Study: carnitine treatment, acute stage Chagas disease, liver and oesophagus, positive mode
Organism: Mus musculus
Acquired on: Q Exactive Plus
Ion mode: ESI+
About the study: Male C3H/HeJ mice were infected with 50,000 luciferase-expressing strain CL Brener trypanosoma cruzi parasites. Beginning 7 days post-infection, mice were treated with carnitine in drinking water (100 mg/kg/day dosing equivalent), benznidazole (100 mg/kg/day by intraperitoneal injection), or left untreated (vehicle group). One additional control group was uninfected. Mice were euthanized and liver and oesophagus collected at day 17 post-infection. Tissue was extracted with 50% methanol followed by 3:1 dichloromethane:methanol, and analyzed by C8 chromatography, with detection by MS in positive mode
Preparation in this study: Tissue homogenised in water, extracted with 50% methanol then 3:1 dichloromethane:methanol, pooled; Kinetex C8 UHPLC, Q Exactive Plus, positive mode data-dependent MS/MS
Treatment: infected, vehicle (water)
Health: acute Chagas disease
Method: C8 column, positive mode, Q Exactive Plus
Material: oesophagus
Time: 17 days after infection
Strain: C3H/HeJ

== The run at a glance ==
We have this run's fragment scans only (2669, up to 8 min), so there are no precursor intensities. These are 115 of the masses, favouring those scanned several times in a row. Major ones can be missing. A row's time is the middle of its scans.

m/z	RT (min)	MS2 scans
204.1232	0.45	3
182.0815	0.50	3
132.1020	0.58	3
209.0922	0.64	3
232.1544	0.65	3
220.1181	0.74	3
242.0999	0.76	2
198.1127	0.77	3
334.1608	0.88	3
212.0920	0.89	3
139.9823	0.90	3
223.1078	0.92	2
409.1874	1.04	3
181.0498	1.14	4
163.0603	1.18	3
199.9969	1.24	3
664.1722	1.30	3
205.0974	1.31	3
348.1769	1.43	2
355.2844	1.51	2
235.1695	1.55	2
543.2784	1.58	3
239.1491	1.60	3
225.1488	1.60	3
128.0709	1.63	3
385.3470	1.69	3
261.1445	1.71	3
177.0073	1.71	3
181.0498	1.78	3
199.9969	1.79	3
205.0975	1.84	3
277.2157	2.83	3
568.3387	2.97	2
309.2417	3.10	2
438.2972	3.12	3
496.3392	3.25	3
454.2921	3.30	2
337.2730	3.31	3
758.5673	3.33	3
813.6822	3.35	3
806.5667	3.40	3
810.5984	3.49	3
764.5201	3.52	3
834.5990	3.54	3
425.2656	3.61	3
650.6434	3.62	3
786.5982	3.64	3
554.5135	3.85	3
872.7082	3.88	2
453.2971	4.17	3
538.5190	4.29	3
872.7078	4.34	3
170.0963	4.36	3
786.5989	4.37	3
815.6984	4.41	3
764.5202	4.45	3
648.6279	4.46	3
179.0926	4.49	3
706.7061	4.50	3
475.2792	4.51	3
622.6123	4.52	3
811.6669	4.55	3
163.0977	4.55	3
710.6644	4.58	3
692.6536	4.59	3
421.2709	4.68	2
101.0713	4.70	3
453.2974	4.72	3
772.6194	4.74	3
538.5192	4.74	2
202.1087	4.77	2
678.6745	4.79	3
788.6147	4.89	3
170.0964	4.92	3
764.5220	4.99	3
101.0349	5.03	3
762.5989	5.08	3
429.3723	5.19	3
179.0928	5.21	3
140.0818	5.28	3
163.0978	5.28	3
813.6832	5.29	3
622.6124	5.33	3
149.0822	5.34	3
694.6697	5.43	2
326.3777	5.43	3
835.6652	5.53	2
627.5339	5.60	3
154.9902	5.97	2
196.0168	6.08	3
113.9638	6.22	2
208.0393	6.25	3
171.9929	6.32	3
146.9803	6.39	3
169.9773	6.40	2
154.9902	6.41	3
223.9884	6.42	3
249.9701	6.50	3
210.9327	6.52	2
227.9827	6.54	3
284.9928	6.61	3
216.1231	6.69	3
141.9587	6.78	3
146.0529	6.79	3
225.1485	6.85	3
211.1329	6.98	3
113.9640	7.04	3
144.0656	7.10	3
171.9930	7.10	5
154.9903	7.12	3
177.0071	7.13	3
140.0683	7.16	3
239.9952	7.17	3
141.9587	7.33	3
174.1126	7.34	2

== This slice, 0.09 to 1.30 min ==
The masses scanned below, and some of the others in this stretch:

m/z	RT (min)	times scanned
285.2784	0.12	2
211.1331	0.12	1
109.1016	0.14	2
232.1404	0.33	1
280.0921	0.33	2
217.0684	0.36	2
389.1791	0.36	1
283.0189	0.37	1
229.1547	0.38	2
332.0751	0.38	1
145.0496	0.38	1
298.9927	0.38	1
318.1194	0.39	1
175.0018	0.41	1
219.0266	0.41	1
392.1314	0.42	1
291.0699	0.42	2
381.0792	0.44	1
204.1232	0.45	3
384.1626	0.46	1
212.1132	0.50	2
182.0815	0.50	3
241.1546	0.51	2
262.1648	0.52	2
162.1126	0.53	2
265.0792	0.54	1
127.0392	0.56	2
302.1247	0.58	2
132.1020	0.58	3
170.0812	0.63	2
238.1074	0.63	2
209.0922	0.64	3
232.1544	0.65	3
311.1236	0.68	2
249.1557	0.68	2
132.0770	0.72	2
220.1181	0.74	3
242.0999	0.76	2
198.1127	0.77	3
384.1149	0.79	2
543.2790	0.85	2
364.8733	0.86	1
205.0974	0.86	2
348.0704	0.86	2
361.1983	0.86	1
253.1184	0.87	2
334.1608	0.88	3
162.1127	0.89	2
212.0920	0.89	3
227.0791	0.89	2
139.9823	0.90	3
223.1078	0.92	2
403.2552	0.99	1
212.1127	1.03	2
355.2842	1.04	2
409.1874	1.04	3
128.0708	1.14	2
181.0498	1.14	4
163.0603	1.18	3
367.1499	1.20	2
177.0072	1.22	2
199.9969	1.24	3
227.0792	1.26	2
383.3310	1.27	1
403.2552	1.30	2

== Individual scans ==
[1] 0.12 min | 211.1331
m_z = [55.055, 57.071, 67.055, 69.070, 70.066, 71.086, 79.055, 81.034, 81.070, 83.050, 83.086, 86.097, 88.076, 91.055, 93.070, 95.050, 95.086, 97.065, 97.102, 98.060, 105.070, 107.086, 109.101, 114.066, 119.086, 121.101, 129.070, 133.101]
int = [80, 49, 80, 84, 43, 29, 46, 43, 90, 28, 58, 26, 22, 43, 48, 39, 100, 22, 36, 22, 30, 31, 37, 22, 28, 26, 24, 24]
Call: By mass alone: 133.101 C10H13+, 121.101 C9H13+, 119.086 C9H11+, 109.101 C8H13+, 107.086 C8H11+, 105.070 C8H9+, 97.102 C7H13+, 97.065 C6H9O+, 95.086 C7H11+, 95.050 C6H7O+, 93.070 C7H9+, 91.055 C7H7+, 88.076 C4H10NO+, 86.097 C5H12N+, 83.086 C6H11+, 83.050 C5H7O+, 81.070 C6H9+, 81.034 C5H5O+, 79.055 C6H7+, 71.086 C5H11+, 69.070 C5H9+, 67.055 C5H7+, 57.071 C4H9+, 55.055 C4H7+. Possible markers: 91.055 (benzyl or tropylium), 86.097 (leucine or isoleucine immonium). No confident formula. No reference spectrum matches.

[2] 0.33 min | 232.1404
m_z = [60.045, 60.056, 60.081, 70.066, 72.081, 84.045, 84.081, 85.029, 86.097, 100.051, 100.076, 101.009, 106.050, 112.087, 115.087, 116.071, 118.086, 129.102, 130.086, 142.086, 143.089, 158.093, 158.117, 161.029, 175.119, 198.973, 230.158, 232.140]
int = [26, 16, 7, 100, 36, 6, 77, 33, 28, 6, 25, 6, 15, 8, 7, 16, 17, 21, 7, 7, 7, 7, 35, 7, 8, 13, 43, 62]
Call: Likely formula C8H17N5O3 ([M+H]+, ion C8H18N5O3+). Estimated probability 0.87. Likely class: Carboxylic acids and derivatives.
Ranked candidates for C8H17N5O3 [M+H]+:
- Gly-Arg, N=C(N)NCCCC(NC(=O)CN)C(=O)O: 0.47
- Arginylglycine, N=C(N)NCCCC(N)C(=O)NCC(=O)O: 0.04
- none of these: 0.49
Peaks:
- 60.045: C2H6NO+ (loss of C6H12N4O2)
- 60.081: C3H10N+ (loss of C5H8N4O3)
- 70.066: C4H8N+ (loss of C4H10N4O3)
- 72.081: C4H10N+ (loss of C4H8N4O3)
- 84.045: C4H6NO+ (loss of C4H12N4O2)
- 84.081: C5H10N+ (loss of C3H8N4O3)
- 85.029: C4H5O2+ (loss of C4H13N5O)
- 86.097: C5H12N+ (loss of C3H6N4O3)
- 100.051: C3H6N3O+ (loss of C5H12N2O2)
- 100.076: C5H10NO+ (loss of C3H8N4O2)
- 106.050: C3H8NO3+ (loss of C5H10N4)
- 112.087: C5H10N3+ (loss of C3H8N2O3)
- 115.087: C5H11N2O+ (loss of C3H7N3O2)
- 116.071: C5H10NO2+ (loss of C3H8N4O)
- 118.086: C5H12NO2+ (loss of C3H6N4O)
- 129.102: C6H13N2O+ (loss of C2H5N3O2)
- 130.086: C6H12NO2+ (loss of C2H6N4O)
- 158.093: C6H12N3O2+ (loss of C2H6N2O)
- 175.119: C6H15N4O2+ (loss of C2H3NO)
- 232.140: precursor

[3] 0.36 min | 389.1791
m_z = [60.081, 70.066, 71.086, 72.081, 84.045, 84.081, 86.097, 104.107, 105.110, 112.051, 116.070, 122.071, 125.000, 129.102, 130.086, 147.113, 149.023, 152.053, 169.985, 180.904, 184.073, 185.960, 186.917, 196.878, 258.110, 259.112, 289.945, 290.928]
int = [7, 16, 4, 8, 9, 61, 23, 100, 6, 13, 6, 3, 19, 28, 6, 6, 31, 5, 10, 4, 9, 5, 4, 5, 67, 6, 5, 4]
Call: By mass alone: 147.113 C6H15N2O2+, 116.070 C5H10NO2+, 112.051 C4H6N3O+, 104.107 C5H14NO+, 86.097 C5H12N+, 84.081 C5H10N+, 84.045 C4H6NO+, 72.081 C4H10N+, 70.066 C4H8N+, 60.081 C3H10N+. Possible markers: 104.107 (choline), 84.081 (lysine or pipecolate immonium), 70.066 (proline immonium). No confident formula. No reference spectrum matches.

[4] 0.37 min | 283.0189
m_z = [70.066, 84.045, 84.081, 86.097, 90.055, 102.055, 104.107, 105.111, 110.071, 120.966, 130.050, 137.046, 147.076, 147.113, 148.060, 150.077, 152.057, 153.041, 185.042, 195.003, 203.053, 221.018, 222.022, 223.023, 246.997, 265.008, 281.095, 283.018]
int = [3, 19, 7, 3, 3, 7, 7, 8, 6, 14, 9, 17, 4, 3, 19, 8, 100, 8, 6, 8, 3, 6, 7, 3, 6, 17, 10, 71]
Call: Likely formula C6H13O9P ([M+Na]+, ion C6H13NaO9P+). Some main peaks are unassigned, so the spectrum may be mixed.

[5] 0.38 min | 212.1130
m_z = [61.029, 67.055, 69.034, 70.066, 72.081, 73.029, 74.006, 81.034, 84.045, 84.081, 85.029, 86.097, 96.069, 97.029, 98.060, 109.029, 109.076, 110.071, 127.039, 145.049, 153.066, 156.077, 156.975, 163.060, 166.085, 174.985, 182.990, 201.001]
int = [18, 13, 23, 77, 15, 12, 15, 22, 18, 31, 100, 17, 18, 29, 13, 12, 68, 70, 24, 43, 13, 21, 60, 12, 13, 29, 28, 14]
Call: By mass alone: 156.077 C6H10N3O2+, 110.071 C5H8N3+, 109.076 C6H9N2+, 72.081 C4H10N+, 61.029 C2H5O2+. Possible markers: 110.071 (histidine immonium). Tentative formulas, best first: C8H14N5O2+, score 0.09. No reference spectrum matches.

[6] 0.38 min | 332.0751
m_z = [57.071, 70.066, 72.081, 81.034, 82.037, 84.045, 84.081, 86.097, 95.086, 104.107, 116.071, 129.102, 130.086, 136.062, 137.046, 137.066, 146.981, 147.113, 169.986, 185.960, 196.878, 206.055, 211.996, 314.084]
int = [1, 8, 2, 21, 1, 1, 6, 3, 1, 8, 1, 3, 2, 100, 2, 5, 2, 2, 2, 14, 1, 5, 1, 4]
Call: [M+H]+ of C10H14N5O6P, probably Deoxyadenosine monophosphate, Nc1ncnc2c1ncn2C1CC(O)C(COP(=O)(O)O)O1. Estimated probability 0.85.
Ranked candidates for C10H14N5O6P [M+H]+:
- Deoxyadenosine monophosphate, Nc1ncnc2c1ncn2C1CC(O)C(COP(=O)(O)O)O1: 0.85
- none of these: 0.15
Peaks:
- 70.066: C4H8N+
- 81.034: C5H5O+
- 84.081: C5H10N+

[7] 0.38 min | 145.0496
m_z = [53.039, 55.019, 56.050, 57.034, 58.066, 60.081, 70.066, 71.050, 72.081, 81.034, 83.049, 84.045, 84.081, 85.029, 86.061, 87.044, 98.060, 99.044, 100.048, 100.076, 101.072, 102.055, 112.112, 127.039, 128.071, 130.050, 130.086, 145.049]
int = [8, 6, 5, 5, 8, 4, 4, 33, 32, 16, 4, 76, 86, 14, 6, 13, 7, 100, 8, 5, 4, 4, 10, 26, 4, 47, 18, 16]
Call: Precursor loses H2O to 127.039, CH2O2 to 99.044, CH2O2 + H2O to 81.034, C2H2O3 to 71.050. By mass alone: 99.044 C5H7O2+, 87.044 C4H7O2+, 85.029 C4H5O2+, 84.045 C4H6NO+, 81.034 C5H5O+, 71.050 C4H7O+, 57.034 C3H5O+, 55.019 C3H3O+, 53.039 C4H5+. Possible markers: 84.045 (glutamate or glutamine fragment). No confident formula. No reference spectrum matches.

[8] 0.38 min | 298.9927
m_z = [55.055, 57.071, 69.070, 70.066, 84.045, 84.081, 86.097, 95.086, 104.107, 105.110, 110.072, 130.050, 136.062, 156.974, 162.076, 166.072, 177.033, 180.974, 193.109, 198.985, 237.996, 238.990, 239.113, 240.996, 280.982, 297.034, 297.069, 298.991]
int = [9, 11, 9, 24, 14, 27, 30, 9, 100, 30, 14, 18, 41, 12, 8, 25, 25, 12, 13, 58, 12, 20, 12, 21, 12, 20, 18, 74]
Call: Elutes with scan 4, and the two masses fit one molecule, C6H13O9P, as [M+Na]+ there and [M+K]+ here. From this scan alone: By mass alone: 95.086 C7H11+, 86.097 C5H12N+, 84.081 C5H10N+, 84.045 C4H6NO+, 70.066 C4H8N+, 69.070 C5H9+, 57.071 C4H9+, 55.055 C4H7+. Possible markers: 84.081 (lysine or pipecolate immonium), 70.066 (proline immonium). No confident formula. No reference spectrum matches.

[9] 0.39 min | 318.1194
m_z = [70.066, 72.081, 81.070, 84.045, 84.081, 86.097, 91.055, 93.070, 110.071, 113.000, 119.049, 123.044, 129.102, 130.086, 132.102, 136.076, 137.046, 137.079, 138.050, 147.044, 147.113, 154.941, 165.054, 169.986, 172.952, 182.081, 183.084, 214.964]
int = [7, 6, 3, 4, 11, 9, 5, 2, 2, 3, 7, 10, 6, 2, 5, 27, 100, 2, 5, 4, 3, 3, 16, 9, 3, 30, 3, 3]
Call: By mass alone: 91.055 C7H7+, 86.097 C5H12N+, 84.081 C5H10N+, 72.081 C4H10N+, 70.066 C4H8N+. No confident formula. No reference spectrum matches.

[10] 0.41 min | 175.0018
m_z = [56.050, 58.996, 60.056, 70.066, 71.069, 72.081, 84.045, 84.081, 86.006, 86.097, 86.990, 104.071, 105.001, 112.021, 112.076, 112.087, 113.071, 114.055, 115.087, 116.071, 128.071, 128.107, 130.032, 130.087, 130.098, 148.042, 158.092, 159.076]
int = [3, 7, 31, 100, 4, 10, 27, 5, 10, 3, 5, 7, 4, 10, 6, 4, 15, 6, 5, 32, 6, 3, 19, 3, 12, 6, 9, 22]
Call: No confident formula. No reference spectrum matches.

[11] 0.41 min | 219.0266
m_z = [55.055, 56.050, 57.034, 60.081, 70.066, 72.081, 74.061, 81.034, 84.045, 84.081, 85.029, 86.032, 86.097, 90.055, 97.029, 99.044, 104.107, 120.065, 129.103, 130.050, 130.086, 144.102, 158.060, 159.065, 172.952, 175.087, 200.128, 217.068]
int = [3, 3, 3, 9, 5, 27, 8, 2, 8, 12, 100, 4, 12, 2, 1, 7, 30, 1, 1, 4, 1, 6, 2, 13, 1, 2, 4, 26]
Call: By mass alone: 99.044 C5H7O2+, 85.029 C4H5O2+, 84.045 C4H6NO+, 74.061 C3H8NO+, 70.066 C4H8N+. Possible markers: 85.029 (the acylcarnitine marker). No confident formula. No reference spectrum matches.

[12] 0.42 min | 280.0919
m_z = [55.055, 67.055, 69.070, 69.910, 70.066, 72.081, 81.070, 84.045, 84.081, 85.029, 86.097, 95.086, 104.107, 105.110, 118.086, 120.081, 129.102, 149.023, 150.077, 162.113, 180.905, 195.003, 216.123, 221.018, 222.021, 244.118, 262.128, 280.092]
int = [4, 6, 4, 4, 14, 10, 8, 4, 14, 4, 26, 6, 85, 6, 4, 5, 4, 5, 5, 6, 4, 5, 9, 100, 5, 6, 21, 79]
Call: Tentatively Glycero-3-phosphocholine, C[N+](C)(C)CCOP(=O)([O-])OCC(O)CO (C8H20NO6P, [M+Na]+). Estimated probability 0.66. Likely class: Glycerophospholipids.
Ranked candidates for C8H20NO6P [M+Na]+:
- Glycero-3-phosphocholine, C[N+](C)(C)CCOP(=O)([O-])OCC(O)CO: 0.66
- beta-glycerylphosphocholine, C[N+](C)(C)CCOP(=O)([O-])OC(CO)CO: 0.08
- none of these: 0.26
Peaks:
- 67.055: C5H7+
- 70.066: C4H8N+
- 72.081: C4H10N+
- 81.070: C6H9+
- 84.081: C5H10N+
- 86.097: C5H12N+ (loss of C3H8NaO6P)
- 95.086: C7H11+
- 104.107: C5H14NO+ (loss of C3H6NaO5P)
- 120.081: C8H10N+
- 162.113: C7H16NO3+ (loss of CH4NaO3P)
- 195.003: C3H9NaO6P+ (loss of C5H11N)
- 221.018: C5H11NaO6P+ (loss of C3H9N)
- 280.092: precursor

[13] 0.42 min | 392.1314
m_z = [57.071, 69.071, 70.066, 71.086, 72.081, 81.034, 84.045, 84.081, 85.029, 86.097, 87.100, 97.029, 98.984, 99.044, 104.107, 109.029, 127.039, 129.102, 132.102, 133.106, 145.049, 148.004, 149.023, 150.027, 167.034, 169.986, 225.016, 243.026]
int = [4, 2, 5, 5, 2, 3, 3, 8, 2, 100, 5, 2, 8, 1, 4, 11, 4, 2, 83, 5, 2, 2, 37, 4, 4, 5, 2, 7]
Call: By mass alone: 109.029 C6H5O2+, 86.097 C5H12N+, 84.081 C5H10N+. Possible markers: 86.097 (leucine or isoleucine immonium). Tentative formulas, best first: C14H27KNO9+, score 0.16; C17H23NNaO8+, score 0.16. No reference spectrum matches.

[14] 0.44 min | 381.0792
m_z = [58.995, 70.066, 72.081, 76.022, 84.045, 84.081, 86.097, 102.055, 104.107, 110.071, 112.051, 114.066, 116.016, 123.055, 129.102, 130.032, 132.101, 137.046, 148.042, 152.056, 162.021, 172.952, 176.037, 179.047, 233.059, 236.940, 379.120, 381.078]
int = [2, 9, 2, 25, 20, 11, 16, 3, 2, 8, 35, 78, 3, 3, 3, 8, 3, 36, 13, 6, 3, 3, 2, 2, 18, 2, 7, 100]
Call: By mass alone: 114.066 C4H8N3O+, 112.051 C4H6N3O+, 110.071 C5H8N3+, 86.097 C5H12N+, 84.081 C5H10N+, 84.045 C4H6NO+, 70.066 C4H8N+. Possible markers: 86.097 (leucine or isoleucine immonium), 84.045 (glutamate or glutamine fragment). Tentative formulas, best first: C14H17N6O3S2+, score 0.15. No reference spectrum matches.

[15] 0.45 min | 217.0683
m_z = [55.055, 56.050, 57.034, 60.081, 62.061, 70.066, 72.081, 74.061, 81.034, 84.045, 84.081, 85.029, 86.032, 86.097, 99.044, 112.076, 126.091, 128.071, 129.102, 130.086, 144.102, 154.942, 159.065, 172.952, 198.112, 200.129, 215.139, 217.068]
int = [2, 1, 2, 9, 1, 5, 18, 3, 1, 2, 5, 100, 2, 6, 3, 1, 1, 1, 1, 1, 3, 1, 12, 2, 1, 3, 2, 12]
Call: Ion formula probably C7H14NaO6+. This scan alone may not settle the call. Estimated probability 0.70.
Ranked candidates for C7H14O6 [M+Na]+:
- Methyl beta-galactoside, COC1OC(CO)C(O)C(O)C1O: 0.08
- Quebrachitol, COC1C(O)C(O)C(O)C(O)C1O: 0.04
- none of these: 0.88
Peaks:
- 85.029: C4H5O2+
- 159.065: C7H11O4+
- 217.068: precursor

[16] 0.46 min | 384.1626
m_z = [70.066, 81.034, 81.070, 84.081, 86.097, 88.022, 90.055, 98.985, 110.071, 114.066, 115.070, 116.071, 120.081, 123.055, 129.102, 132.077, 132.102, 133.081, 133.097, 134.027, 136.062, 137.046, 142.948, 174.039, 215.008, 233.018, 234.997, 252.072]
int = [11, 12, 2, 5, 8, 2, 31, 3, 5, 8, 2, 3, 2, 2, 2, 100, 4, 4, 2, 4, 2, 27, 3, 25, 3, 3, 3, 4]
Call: By mass alone: 114.066 C4H8N3O+, 110.071 C5H8N3+, 90.055 C3H8NO2+, 86.097 C5H12N+, 81.034 C5H5O+, 70.066 C4H8N+. No confident formula. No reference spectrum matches.

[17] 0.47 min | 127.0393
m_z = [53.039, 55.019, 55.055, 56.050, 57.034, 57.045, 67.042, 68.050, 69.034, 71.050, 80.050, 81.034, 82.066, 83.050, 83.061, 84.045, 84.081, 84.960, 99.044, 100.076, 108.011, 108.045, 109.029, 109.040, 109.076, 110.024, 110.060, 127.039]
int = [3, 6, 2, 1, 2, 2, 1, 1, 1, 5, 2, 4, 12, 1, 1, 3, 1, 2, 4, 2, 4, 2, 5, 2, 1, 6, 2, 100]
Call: Ion formula probably C6H7O3+.

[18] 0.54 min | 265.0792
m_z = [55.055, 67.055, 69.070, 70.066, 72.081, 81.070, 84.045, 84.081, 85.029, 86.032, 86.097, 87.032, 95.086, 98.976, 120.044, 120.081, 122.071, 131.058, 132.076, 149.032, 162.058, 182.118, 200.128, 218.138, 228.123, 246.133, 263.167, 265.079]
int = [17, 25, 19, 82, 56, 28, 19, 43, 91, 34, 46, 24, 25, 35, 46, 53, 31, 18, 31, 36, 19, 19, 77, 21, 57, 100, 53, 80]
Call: Ion formula probably C10H14N2NaO5+. The call may need more than this one scan. Estimated probability 0.60.
Ranked candidates for C10H14N2O5 [M+Na]+:
- Thymidine, Cc1cn(C2CC(O)C(CO)O2)c(=O)[nH]c1=O: 0.28
- none of these: 0.72
Peaks:
- 55.055: C4H7+
- 67.055: C5H7+ (loss of C5H7N2NaO5)
- 69.070: C5H9+ (loss of C5H5N2NaO5)
- 70.066: C4H8N+ (loss of C6H6NNaO5)
- 72.081: C4H10N+ (loss of C6H4NNaO5)
- 81.070: C6H9+ (loss of C4H5N2NaO5)
- 84.045: C4H6NO+ (loss of C6H8NNaO4)
- 84.081: C5H10N+ (loss of C5H4NNaO5)
- 85.029: C4H5O2+ (loss of C6H9N2NaO3)
- 86.097: C5H12N+ (loss of C5H2NNaO5)
- 95.086: C7H11+ (loss of C3H3N2NaO5)
- 120.044: C7H6NO+ (loss of C3H8NNaO4)
- 120.081: C8H10N+ (loss of C2H4NNaO5)
- 131.058: C6H8N2Na+ (loss of C4H6O5)
- 149.032: C5H6N2NaO2+ (loss of C5H8O3)
- 265.079: precursor

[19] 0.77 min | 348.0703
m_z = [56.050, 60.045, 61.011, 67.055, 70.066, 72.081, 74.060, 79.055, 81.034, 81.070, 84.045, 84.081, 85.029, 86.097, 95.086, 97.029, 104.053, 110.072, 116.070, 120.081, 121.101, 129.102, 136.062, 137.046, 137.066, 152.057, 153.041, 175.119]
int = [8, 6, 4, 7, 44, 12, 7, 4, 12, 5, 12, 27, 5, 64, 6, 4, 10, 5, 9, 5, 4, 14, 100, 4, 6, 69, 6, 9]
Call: Ion formula probably C10H15N5O7P+. Estimated probability 0.71. Likely class: Purine nucleotides.
Ranked candidates for C10H14N5O7P [M+H]+:
- 2'-Adenylic acid, Nc1ncnc2c1ncn2C1OC(CO)C(O)C1OP(=O)(O)O: 0.13
- 3'-AMP, Nc1ncnc2c1ncn2C1OC(CO)C(OP(=O)(O)O)C1O: 0.10
- Nc1ncnc2c1ncn2C1OC(CO)C2OP(O)(O)(O)OC21: 0.03
- adenosine 5'-monophosphate, Nc1ncnc2c1ncn2C1OC(COP(=O)(O)O)C(O)C1O: 0.03
- none of these: 0.71
Peaks:
- 56.050: C3H6N+
- 60.045: C2H6NO+
- 67.055: C5H7+
- 70.066: C4H8N+
- 72.081: C4H10N+
- 74.060: C3H8NO+
- 81.034: C5H5O+
- 81.070: C6H9+
- 84.045: C4H6NO+
- 84.081: C5H10N+
- 85.029: C4H5O2+
- 86.097: C5H12N+
- 95.086: C7H11+
- 110.072: C5H8N3+
- 116.070: C5H10NO2+
- 120.081: C8H10N+
- 129.102: C6H13N2O+
- 136.062: C5H6N5+
- 153.041: C5H5N4O2+ (loss of C5H10NO5P)

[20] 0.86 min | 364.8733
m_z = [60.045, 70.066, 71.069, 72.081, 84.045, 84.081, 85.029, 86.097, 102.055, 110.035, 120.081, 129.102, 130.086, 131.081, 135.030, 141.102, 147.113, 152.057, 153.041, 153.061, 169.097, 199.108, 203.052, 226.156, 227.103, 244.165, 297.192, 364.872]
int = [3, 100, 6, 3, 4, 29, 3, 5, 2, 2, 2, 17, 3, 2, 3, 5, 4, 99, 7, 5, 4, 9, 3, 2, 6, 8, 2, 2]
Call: By mass alone: 86.097 C5H12N+, 84.081 C5H10N+, 70.066 C4H8N+. Possible markers: 84.081 (lysine or pipecolate immonium), 70.066 (proline immonium). No confident formula. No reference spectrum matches.

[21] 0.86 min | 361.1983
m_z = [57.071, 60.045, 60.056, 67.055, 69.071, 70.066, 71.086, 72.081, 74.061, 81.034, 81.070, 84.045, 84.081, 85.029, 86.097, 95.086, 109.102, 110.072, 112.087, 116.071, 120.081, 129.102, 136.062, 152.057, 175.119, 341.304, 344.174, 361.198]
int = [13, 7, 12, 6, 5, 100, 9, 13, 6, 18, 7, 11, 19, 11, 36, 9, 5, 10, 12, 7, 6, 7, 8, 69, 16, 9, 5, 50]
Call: By mass alone: 136.062 C5H6N5+, 120.081 C8H10N+, 116.071 C5H10NO2+, 112.087 C5H10N3+, 109.102 C8H13+, 95.086 C7H11+, 86.097 C5H12N+, 85.029 C4H5O2+, 84.081 C5H10N+, 84.045 C4H6NO+, 81.070 C6H9+, 81.034 C5H5O+, 74.061 C3H8NO+, 72.081 C4H10N+, 71.086 C5H11+, 70.066 C4H8N+, 69.071 C5H9+, 67.055 C5H7+, 60.045 C2H6NO+, 57.071 C4H9+. Possible markers: 86.097 (leucine or isoleucine immonium), 84.081 (lysine or pipecolate immonium), 70.066 (proline immonium). Tentative formulas, best first: C17H25N6O3+, score 0.34. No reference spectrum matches.

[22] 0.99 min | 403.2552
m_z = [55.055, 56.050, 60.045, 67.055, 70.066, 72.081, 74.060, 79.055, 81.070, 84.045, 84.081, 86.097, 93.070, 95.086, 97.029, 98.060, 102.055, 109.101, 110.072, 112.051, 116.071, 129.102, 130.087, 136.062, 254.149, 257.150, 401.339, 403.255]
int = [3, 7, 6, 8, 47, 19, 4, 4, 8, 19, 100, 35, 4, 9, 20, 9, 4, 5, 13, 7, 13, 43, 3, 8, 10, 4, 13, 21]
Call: By mass alone: 116.071 C5H10NO2+, 112.051 C4H6N3O+, 98.060 C5H8NO+, 97.029 C5H5O2+, 95.086 C7H11+, 86.097 C5H12N+, 84.081 C5H10N+, 84.045 C4H6NO+, 81.070 C6H9+, 72.081 C4H10N+, 70.066 C4H8N+, 67.055 C5H7+, 60.045 C2H6NO+, 56.050 C3H6N+. Possible markers: 86.097 (leucine or isoleucine immonium), 84.081 (lysine or pipecolate immonium), 84.045 (glutamate or glutamine fragment). Tentative formulas, best first: C18H35N4O6+, score 0.11. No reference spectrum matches.

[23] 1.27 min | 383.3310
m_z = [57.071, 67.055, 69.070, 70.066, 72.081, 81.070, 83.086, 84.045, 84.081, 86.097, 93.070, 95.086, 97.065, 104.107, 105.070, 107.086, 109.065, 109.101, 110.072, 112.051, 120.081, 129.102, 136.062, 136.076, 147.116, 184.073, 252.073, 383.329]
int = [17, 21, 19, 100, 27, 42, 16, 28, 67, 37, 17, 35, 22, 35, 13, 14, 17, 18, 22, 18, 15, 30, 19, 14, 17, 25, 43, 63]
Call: By mass alone: 147.116 C11H15+, 120.081 C8H10N+, 112.051 C4H6N3O+, 110.072 C5H8N3+, 109.101 C8H13+, 109.065 C7H9O+, 107.086 C8H11+, 105.070 C8H9+, 104.107 C5H14NO+, 97.065 C6H9O+, 95.086 C7H11+, 93.070 C7H9+, 86.097 C5H12N+, 84.081 C5H10N+, 84.045 C4H6NO+, 83.086 C6H11+, 81.070 C6H9+, 72.081 C4H10N+, 70.066 C4H8N+, 69.070 C5H9+, 67.055 C5H7+, 57.071 C4H9+. Possible markers: 110.072 (histidine immonium), 104.107 (choline), 84.081 (lysine or pipecolate immonium). No confident formula. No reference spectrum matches.

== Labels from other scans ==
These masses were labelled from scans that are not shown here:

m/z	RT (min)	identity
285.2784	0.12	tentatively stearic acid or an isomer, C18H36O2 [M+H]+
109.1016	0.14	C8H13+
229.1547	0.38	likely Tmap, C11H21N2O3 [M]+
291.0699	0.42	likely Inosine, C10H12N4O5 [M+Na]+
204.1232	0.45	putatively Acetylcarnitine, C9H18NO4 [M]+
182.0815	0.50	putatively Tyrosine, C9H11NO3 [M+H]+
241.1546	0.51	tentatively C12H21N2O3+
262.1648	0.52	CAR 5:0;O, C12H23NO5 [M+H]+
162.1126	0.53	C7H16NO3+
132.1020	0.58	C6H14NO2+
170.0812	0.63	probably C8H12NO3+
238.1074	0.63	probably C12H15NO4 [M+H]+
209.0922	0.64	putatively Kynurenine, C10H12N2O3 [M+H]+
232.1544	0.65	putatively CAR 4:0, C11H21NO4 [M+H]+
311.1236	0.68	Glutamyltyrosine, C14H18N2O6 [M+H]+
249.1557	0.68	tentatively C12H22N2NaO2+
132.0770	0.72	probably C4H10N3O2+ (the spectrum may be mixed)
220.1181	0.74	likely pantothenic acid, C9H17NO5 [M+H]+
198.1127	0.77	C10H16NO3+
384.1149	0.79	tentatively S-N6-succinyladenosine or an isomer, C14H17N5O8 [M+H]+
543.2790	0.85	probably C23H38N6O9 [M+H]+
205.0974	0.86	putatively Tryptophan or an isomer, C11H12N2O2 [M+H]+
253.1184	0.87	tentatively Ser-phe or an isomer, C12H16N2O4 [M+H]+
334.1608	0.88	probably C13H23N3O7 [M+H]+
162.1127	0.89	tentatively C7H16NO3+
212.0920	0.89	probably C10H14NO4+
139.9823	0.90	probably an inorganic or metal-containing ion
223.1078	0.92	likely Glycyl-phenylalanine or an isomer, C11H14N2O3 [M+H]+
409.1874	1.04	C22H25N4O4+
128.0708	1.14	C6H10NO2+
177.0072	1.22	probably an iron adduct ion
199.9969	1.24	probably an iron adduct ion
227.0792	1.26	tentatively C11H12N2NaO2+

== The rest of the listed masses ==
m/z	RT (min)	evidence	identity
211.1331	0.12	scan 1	unknown
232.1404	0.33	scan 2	probably C8H17N5O3 [M+H]+
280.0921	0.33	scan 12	tentatively Glycero-3-phosphocholine, C8H20NO6P [M+Na]+
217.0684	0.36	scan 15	tentatively C7H14NaO6+
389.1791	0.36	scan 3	unknown
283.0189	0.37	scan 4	probably C6H13O9P [M+Na]+ (the spectrum may be mixed)
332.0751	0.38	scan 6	likely Deoxyadenosine monophosphate, C10H14N5O6P [M+H]+
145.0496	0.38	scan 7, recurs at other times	unknown (perhaps background, or a peak's tail)
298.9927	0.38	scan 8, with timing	probably [M+K]+ of the molecule that gives 283.0189 (C6H13O9P)
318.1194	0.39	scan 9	unknown
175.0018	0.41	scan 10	unknown
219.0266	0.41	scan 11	unknown
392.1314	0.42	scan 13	unknown
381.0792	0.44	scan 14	unknown
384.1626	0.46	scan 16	unknown
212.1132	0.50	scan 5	unknown
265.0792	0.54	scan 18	tentatively C10H14N2NaO5+
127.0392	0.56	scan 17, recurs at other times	tentatively C6H7O3+ (perhaps background, or a peak's tail)
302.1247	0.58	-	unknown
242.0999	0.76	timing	probably [M+Na]+ of the molecule that gives 220.1181 (likely pantothenic acid)
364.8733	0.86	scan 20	unknown
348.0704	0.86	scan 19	tentatively C10H15N5O7P+
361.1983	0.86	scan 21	unknown
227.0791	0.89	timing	probably [M+Na]+ of the molecule that gives 205.0974 (putatively Tryptophan or an isomer)
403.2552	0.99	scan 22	unknown
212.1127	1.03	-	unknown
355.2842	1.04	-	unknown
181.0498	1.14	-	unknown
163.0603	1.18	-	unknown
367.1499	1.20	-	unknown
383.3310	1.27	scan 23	unknown
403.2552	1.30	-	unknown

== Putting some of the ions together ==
- At 0.37 min, 2 masses probably come from one molecule, C6H13O9P: 283.0189 [M+Na]+ and 298.9927 [M+K]+.
- At 0.74 min, 2 masses probably come from one molecule, likely pantothenic acid (C9H17NO5): 220.1181 [M+H]+ and 242.0999 [M+Na]+.
- At 0.86 min, 2 masses probably come from one molecule, putatively Tryptophan or an isomer (C11H12N2O2): 205.0974 [M+H]+ and 227.0791 [M+Na]+.